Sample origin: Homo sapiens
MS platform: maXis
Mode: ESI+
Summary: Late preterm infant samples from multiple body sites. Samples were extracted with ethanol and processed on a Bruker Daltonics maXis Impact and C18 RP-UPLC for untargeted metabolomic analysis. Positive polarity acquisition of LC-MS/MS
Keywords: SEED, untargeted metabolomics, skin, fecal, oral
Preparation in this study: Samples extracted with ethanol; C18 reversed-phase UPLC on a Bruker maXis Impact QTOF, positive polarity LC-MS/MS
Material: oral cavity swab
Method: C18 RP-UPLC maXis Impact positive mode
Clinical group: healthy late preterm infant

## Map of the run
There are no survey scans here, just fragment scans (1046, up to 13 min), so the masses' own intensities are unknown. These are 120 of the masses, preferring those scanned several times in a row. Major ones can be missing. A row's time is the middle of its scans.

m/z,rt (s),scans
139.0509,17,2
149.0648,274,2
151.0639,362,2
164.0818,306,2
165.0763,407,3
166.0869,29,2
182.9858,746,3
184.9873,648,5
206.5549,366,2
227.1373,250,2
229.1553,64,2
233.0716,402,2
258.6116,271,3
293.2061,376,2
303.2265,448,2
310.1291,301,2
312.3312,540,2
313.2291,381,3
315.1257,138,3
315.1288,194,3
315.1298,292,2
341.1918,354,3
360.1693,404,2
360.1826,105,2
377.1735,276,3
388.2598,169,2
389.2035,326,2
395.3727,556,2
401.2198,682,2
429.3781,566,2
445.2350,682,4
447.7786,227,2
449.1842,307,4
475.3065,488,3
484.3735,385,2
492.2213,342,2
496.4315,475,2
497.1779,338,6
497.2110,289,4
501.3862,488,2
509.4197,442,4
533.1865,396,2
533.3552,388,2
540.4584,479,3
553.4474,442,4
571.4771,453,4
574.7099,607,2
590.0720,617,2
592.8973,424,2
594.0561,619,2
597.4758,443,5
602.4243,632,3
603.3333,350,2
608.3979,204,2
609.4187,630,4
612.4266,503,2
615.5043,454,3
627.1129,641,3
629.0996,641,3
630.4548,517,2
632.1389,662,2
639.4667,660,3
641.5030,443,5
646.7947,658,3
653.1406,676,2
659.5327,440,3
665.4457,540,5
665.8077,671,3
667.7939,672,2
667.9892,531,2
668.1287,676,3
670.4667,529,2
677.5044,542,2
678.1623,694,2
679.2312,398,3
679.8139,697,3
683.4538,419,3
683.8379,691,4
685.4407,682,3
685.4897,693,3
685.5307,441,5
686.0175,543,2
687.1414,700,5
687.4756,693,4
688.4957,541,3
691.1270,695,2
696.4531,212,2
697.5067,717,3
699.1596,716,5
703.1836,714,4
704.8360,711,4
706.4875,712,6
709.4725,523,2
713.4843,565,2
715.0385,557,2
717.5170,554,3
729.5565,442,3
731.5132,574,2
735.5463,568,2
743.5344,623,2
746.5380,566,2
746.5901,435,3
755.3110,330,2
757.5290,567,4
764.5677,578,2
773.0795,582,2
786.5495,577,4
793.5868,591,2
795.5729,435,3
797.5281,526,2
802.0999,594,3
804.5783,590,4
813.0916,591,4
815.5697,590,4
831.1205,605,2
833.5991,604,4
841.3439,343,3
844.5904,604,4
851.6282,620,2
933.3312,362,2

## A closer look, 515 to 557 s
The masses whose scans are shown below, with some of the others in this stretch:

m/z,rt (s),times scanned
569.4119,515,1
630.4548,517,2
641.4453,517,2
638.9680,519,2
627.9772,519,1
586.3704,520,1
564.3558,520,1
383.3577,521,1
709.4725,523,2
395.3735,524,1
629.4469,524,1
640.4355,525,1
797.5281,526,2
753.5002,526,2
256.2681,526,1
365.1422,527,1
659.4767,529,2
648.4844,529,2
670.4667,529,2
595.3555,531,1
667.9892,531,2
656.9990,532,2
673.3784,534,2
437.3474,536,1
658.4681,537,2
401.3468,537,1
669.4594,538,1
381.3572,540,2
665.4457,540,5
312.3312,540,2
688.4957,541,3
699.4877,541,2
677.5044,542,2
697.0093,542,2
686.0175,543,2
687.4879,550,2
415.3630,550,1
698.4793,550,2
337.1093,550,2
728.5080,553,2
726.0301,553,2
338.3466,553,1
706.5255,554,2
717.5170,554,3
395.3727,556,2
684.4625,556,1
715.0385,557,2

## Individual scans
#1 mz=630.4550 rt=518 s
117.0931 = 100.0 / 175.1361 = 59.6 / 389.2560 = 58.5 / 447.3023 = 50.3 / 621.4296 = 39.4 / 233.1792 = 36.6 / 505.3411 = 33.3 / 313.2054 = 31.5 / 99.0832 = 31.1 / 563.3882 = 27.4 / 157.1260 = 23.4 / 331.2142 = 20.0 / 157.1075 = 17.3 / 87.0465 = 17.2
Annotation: Tentative composition C32H65NNaO9+. This ion alone may not settle the call.
Annotated peaks: 117.0931: C6H13O2+; 331.2142: C17H31O6+

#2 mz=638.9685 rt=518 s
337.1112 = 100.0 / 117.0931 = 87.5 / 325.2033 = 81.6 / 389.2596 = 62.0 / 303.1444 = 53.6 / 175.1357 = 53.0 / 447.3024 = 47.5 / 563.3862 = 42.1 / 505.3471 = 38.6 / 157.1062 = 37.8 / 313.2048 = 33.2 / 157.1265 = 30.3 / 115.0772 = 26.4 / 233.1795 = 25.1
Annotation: By mass alone: 117.0931 C6H13O2+, 115.0772 C6H11O2+.

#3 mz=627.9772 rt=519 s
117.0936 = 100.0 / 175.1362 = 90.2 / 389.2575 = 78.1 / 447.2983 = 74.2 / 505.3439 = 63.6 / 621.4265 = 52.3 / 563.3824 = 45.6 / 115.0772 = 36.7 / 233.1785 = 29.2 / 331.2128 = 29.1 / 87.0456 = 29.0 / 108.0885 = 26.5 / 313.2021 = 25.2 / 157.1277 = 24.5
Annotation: By mass alone: 115.0772 C6H11O2+, 87.0456 C4H7O2+.

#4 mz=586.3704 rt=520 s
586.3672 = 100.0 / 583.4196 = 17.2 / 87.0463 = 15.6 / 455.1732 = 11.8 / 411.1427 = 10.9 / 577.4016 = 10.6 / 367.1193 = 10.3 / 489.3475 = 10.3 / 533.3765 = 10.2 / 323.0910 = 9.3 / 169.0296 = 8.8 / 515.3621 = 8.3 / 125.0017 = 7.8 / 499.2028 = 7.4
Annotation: Unassigned.

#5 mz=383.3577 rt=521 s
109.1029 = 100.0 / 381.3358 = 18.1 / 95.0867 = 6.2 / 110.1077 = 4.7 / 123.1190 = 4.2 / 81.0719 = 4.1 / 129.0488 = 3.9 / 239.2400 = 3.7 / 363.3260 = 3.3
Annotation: Likely formula C24H46O3 ([M+H]+, ion C24H47O3+).
Annotated peaks: 81.0719: C6H9+; 95.0867: C7H11+; 109.1029: C8H13+

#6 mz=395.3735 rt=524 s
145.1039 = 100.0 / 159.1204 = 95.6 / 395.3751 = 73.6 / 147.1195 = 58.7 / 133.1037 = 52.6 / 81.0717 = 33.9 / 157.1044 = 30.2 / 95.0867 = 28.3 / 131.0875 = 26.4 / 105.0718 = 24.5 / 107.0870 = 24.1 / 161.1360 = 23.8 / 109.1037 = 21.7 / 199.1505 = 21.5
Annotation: By mass alone: 107.0870 C8H11+, 95.0867 C7H11+, 81.0717 C6H9+.

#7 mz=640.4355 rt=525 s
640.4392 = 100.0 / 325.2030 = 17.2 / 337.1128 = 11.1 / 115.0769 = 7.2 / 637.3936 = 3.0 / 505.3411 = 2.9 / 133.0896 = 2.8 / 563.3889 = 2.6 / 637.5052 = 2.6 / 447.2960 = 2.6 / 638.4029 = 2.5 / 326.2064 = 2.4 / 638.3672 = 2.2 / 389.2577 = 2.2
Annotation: Not annotated.

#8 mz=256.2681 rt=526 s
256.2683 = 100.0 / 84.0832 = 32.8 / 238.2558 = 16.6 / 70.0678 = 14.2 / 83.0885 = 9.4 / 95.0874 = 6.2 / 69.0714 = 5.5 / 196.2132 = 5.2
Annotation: Losses from the precursor: H2O to 238.2558.

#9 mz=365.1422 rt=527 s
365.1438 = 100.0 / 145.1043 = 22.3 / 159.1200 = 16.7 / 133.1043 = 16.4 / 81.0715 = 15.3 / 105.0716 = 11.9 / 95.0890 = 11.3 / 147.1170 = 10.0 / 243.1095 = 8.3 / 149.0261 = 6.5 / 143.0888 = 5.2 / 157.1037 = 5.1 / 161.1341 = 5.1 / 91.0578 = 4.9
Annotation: Ranked ion formulas (unconfirmed): C19H25O5S+, score 0.35; C20H21N4OS+, score 0.17. By mass alone: 81.0715 C6H9+.

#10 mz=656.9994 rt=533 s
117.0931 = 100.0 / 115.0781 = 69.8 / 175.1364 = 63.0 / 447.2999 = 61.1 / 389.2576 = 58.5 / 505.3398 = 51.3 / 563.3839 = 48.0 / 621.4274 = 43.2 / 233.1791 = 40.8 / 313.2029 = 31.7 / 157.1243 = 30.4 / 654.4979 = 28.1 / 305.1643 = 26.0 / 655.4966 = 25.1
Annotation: By mass alone: 157.1243 C9H17O2+, 117.0931 C6H13O2+.

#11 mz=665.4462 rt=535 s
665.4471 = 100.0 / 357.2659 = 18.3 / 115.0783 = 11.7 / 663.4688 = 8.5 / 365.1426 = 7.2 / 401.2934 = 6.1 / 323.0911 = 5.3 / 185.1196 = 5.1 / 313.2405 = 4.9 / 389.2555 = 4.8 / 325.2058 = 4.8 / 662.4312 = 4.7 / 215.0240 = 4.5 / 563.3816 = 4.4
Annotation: No confident match or formula.

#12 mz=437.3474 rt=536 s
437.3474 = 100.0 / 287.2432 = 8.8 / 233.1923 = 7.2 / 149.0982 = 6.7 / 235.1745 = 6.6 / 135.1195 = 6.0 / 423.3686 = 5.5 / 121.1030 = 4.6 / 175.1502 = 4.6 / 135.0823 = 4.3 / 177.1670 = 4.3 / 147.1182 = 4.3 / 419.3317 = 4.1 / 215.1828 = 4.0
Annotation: Composition C30H45O2+; not identified further. This scan alone may not settle the call.

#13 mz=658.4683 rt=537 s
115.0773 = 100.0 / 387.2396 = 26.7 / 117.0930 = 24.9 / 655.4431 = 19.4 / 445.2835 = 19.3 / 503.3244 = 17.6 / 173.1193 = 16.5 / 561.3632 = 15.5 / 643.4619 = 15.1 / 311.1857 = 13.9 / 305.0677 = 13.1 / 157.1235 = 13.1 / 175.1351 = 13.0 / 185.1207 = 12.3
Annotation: Ranked ion formulas (unconfirmed): C39H64NO7+, score 0.24. By mass alone: 117.0930 C6H13O2+, 115.0773 C6H11O2+.

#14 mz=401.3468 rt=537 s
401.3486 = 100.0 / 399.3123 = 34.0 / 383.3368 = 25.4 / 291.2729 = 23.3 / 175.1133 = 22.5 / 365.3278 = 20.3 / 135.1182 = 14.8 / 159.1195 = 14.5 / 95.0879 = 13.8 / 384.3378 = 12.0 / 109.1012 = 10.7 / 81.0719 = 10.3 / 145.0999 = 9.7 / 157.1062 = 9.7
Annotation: Losses from the precursor: H2O to 383.3368, 2 H2O to 365.3278. By mass alone: 135.1182 C10H15+, 81.0719 C6H9+.

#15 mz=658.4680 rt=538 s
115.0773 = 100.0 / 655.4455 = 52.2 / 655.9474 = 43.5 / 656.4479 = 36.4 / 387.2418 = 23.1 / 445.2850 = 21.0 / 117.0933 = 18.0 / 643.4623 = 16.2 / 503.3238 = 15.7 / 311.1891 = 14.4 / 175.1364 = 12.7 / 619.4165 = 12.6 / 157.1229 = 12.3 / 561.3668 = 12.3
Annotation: By mass alone: 115.0773 C6H11O2+.

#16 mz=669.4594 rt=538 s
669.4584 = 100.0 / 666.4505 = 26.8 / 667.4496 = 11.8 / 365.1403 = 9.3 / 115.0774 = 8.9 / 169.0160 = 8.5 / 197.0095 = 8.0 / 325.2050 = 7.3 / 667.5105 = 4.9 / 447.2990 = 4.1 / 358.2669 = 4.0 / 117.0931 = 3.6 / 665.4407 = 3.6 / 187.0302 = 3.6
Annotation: By mass alone: 117.0931 C6H13O2+, 115.0774 C6H11O2+.

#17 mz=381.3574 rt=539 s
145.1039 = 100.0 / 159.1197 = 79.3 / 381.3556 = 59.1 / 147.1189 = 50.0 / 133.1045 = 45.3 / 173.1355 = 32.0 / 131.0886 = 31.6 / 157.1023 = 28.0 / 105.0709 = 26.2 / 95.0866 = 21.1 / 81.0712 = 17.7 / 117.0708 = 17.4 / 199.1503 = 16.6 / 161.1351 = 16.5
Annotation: Likely formula C28H48O2 ([M+H-2H2O]+, ion C28H45+). Some main peaks are unassigned, so the spectrum may be mixed.

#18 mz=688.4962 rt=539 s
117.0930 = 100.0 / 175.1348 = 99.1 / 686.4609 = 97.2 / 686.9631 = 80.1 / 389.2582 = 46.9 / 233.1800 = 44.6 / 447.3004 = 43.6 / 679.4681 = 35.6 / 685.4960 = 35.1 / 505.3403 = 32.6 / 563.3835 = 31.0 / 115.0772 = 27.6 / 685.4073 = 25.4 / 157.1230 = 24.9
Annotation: By mass alone: 117.0930 C6H13O2+, 115.0772 C6H11O2+.

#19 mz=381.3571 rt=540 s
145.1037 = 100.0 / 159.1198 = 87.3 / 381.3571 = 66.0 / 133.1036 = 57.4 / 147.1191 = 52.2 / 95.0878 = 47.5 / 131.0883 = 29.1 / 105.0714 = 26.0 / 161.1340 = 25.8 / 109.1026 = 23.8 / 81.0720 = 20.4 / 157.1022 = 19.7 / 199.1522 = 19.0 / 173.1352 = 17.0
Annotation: By mass alone: 109.1026 C8H13+.

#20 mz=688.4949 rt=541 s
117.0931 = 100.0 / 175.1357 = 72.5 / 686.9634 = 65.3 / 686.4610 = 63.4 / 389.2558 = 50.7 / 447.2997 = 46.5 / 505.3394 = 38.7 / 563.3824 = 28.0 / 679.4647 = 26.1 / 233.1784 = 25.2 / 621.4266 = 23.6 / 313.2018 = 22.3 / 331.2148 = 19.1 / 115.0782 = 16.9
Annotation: Tentative composition C37H70NO10+. This ion alone may not settle the call.
Annotated peaks: 117.0931: C6H13O2+; 313.2018: C17H29O5+; 389.2558: C20H37O7+; 447.2997: C23H43O8+; 505.3394: C26H49O9+ loss of C11H21NO; 563.3824: C29H55O10+ loss of C8H15N

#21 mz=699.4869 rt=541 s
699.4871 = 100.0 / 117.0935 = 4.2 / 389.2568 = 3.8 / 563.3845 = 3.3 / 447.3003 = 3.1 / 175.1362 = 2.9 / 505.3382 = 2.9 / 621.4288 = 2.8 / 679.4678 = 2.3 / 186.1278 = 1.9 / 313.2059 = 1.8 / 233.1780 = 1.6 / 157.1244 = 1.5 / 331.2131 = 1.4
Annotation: By mass alone: 157.1244 C9H17O2+.

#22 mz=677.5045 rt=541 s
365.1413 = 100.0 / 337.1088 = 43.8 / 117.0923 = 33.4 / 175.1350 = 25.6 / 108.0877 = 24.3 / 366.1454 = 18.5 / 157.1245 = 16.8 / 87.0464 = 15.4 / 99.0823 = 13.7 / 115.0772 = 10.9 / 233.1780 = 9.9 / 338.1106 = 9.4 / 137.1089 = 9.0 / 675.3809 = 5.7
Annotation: Tentative composition C37H70N2NaO7+. This scan alone may not settle the call.

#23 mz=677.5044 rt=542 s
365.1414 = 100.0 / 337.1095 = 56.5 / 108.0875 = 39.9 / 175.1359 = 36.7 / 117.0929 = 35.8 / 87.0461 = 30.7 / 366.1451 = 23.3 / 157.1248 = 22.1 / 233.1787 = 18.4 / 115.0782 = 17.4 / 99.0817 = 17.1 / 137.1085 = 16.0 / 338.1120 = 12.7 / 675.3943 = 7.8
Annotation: Tentative composition C37H70N2NaO7+. This scan alone may not settle the call.

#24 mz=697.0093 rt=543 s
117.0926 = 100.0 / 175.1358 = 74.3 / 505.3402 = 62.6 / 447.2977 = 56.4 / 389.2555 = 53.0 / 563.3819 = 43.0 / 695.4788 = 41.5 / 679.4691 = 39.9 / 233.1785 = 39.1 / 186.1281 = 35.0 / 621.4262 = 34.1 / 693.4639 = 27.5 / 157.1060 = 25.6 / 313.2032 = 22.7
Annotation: Not annotated.

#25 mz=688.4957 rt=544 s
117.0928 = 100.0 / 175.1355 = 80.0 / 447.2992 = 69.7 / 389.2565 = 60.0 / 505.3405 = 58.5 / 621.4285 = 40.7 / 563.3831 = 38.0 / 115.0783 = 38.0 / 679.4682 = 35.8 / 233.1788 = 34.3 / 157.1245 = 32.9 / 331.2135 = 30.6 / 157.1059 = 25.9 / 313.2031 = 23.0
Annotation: By mass alone: 157.1245 C9H17O2+, 117.0928 C6H13O2+.

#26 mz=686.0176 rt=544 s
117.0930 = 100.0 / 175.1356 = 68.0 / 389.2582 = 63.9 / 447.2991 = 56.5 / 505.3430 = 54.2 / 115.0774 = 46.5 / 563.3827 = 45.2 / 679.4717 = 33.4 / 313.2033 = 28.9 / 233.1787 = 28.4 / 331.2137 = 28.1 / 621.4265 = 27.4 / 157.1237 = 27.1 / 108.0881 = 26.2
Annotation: By mass alone: 117.0930 C6H13O2+, 115.0774 C6H11O2+.

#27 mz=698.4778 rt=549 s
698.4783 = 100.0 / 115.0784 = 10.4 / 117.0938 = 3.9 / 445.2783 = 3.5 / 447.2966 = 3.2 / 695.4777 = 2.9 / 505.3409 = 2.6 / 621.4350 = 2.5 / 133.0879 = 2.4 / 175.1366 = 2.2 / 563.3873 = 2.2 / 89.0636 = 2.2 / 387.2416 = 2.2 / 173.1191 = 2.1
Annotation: Tentative composition C38H69NO8P+. This scan alone may not settle the call.

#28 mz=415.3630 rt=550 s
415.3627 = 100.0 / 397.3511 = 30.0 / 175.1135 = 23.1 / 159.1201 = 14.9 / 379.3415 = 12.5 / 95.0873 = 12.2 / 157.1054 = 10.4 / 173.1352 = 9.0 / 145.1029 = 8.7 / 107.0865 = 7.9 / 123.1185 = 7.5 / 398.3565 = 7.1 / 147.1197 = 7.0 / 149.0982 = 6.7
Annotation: Losses from the precursor: H2O to 397.3511, 2 H2O to 379.3415. By mass alone: 123.1185 C9H15+, 107.0865 C8H11+, 95.0873 C7H11+.

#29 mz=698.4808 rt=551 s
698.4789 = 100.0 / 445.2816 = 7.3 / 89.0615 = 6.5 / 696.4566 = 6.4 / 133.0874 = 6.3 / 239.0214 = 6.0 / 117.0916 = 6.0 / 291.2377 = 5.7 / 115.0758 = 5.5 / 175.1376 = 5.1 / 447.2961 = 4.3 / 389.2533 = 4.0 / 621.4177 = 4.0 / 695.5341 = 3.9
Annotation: Tentative composition C38H69NO8P+. This scan alone may not settle the call.

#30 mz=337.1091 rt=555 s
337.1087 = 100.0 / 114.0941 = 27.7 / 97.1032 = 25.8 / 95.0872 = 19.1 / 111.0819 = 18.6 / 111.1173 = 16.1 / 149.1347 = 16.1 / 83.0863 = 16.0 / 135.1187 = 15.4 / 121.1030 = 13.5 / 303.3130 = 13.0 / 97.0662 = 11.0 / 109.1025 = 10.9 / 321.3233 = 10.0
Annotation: Tentative composition C18H18NaO5+. This scan alone may not settle the call.

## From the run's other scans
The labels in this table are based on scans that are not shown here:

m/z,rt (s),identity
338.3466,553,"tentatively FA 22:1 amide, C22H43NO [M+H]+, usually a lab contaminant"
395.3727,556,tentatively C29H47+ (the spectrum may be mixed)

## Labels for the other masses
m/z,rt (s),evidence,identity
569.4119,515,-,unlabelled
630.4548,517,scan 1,tentatively C32H65NNaO9+
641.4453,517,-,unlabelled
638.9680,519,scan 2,unlabelled
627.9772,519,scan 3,unlabelled
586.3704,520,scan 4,unlabelled
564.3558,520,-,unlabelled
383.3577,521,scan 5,probably C24H46O3 [M+H]+
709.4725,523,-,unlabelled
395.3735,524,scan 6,unlabelled
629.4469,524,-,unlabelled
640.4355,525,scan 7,unlabelled
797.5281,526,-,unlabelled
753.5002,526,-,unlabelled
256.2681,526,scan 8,unlabelled
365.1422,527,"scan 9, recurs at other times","unlabelled (perhaps background, or a peak's tail)"
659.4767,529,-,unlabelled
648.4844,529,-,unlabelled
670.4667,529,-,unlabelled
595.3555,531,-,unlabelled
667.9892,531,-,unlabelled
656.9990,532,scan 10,unlabelled
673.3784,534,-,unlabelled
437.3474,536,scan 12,probably C30H45O2+
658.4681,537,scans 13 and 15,unlabelled
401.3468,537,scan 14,unlabelled
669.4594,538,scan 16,unlabelled
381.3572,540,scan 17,probably C28H48O2 [M+H-2H2O]+ (the spectrum may be mixed)
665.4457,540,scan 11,unlabelled
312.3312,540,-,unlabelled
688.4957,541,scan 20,tentatively C37H70NO10+
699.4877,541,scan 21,unlabelled
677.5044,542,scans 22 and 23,tentatively C37H70N2NaO7+
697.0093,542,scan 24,unlabelled
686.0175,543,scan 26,unlabelled
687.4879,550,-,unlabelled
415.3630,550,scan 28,unlabelled
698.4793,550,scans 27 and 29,tentatively C38H69NO8P+
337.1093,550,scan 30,tentatively C18H18NaO5+
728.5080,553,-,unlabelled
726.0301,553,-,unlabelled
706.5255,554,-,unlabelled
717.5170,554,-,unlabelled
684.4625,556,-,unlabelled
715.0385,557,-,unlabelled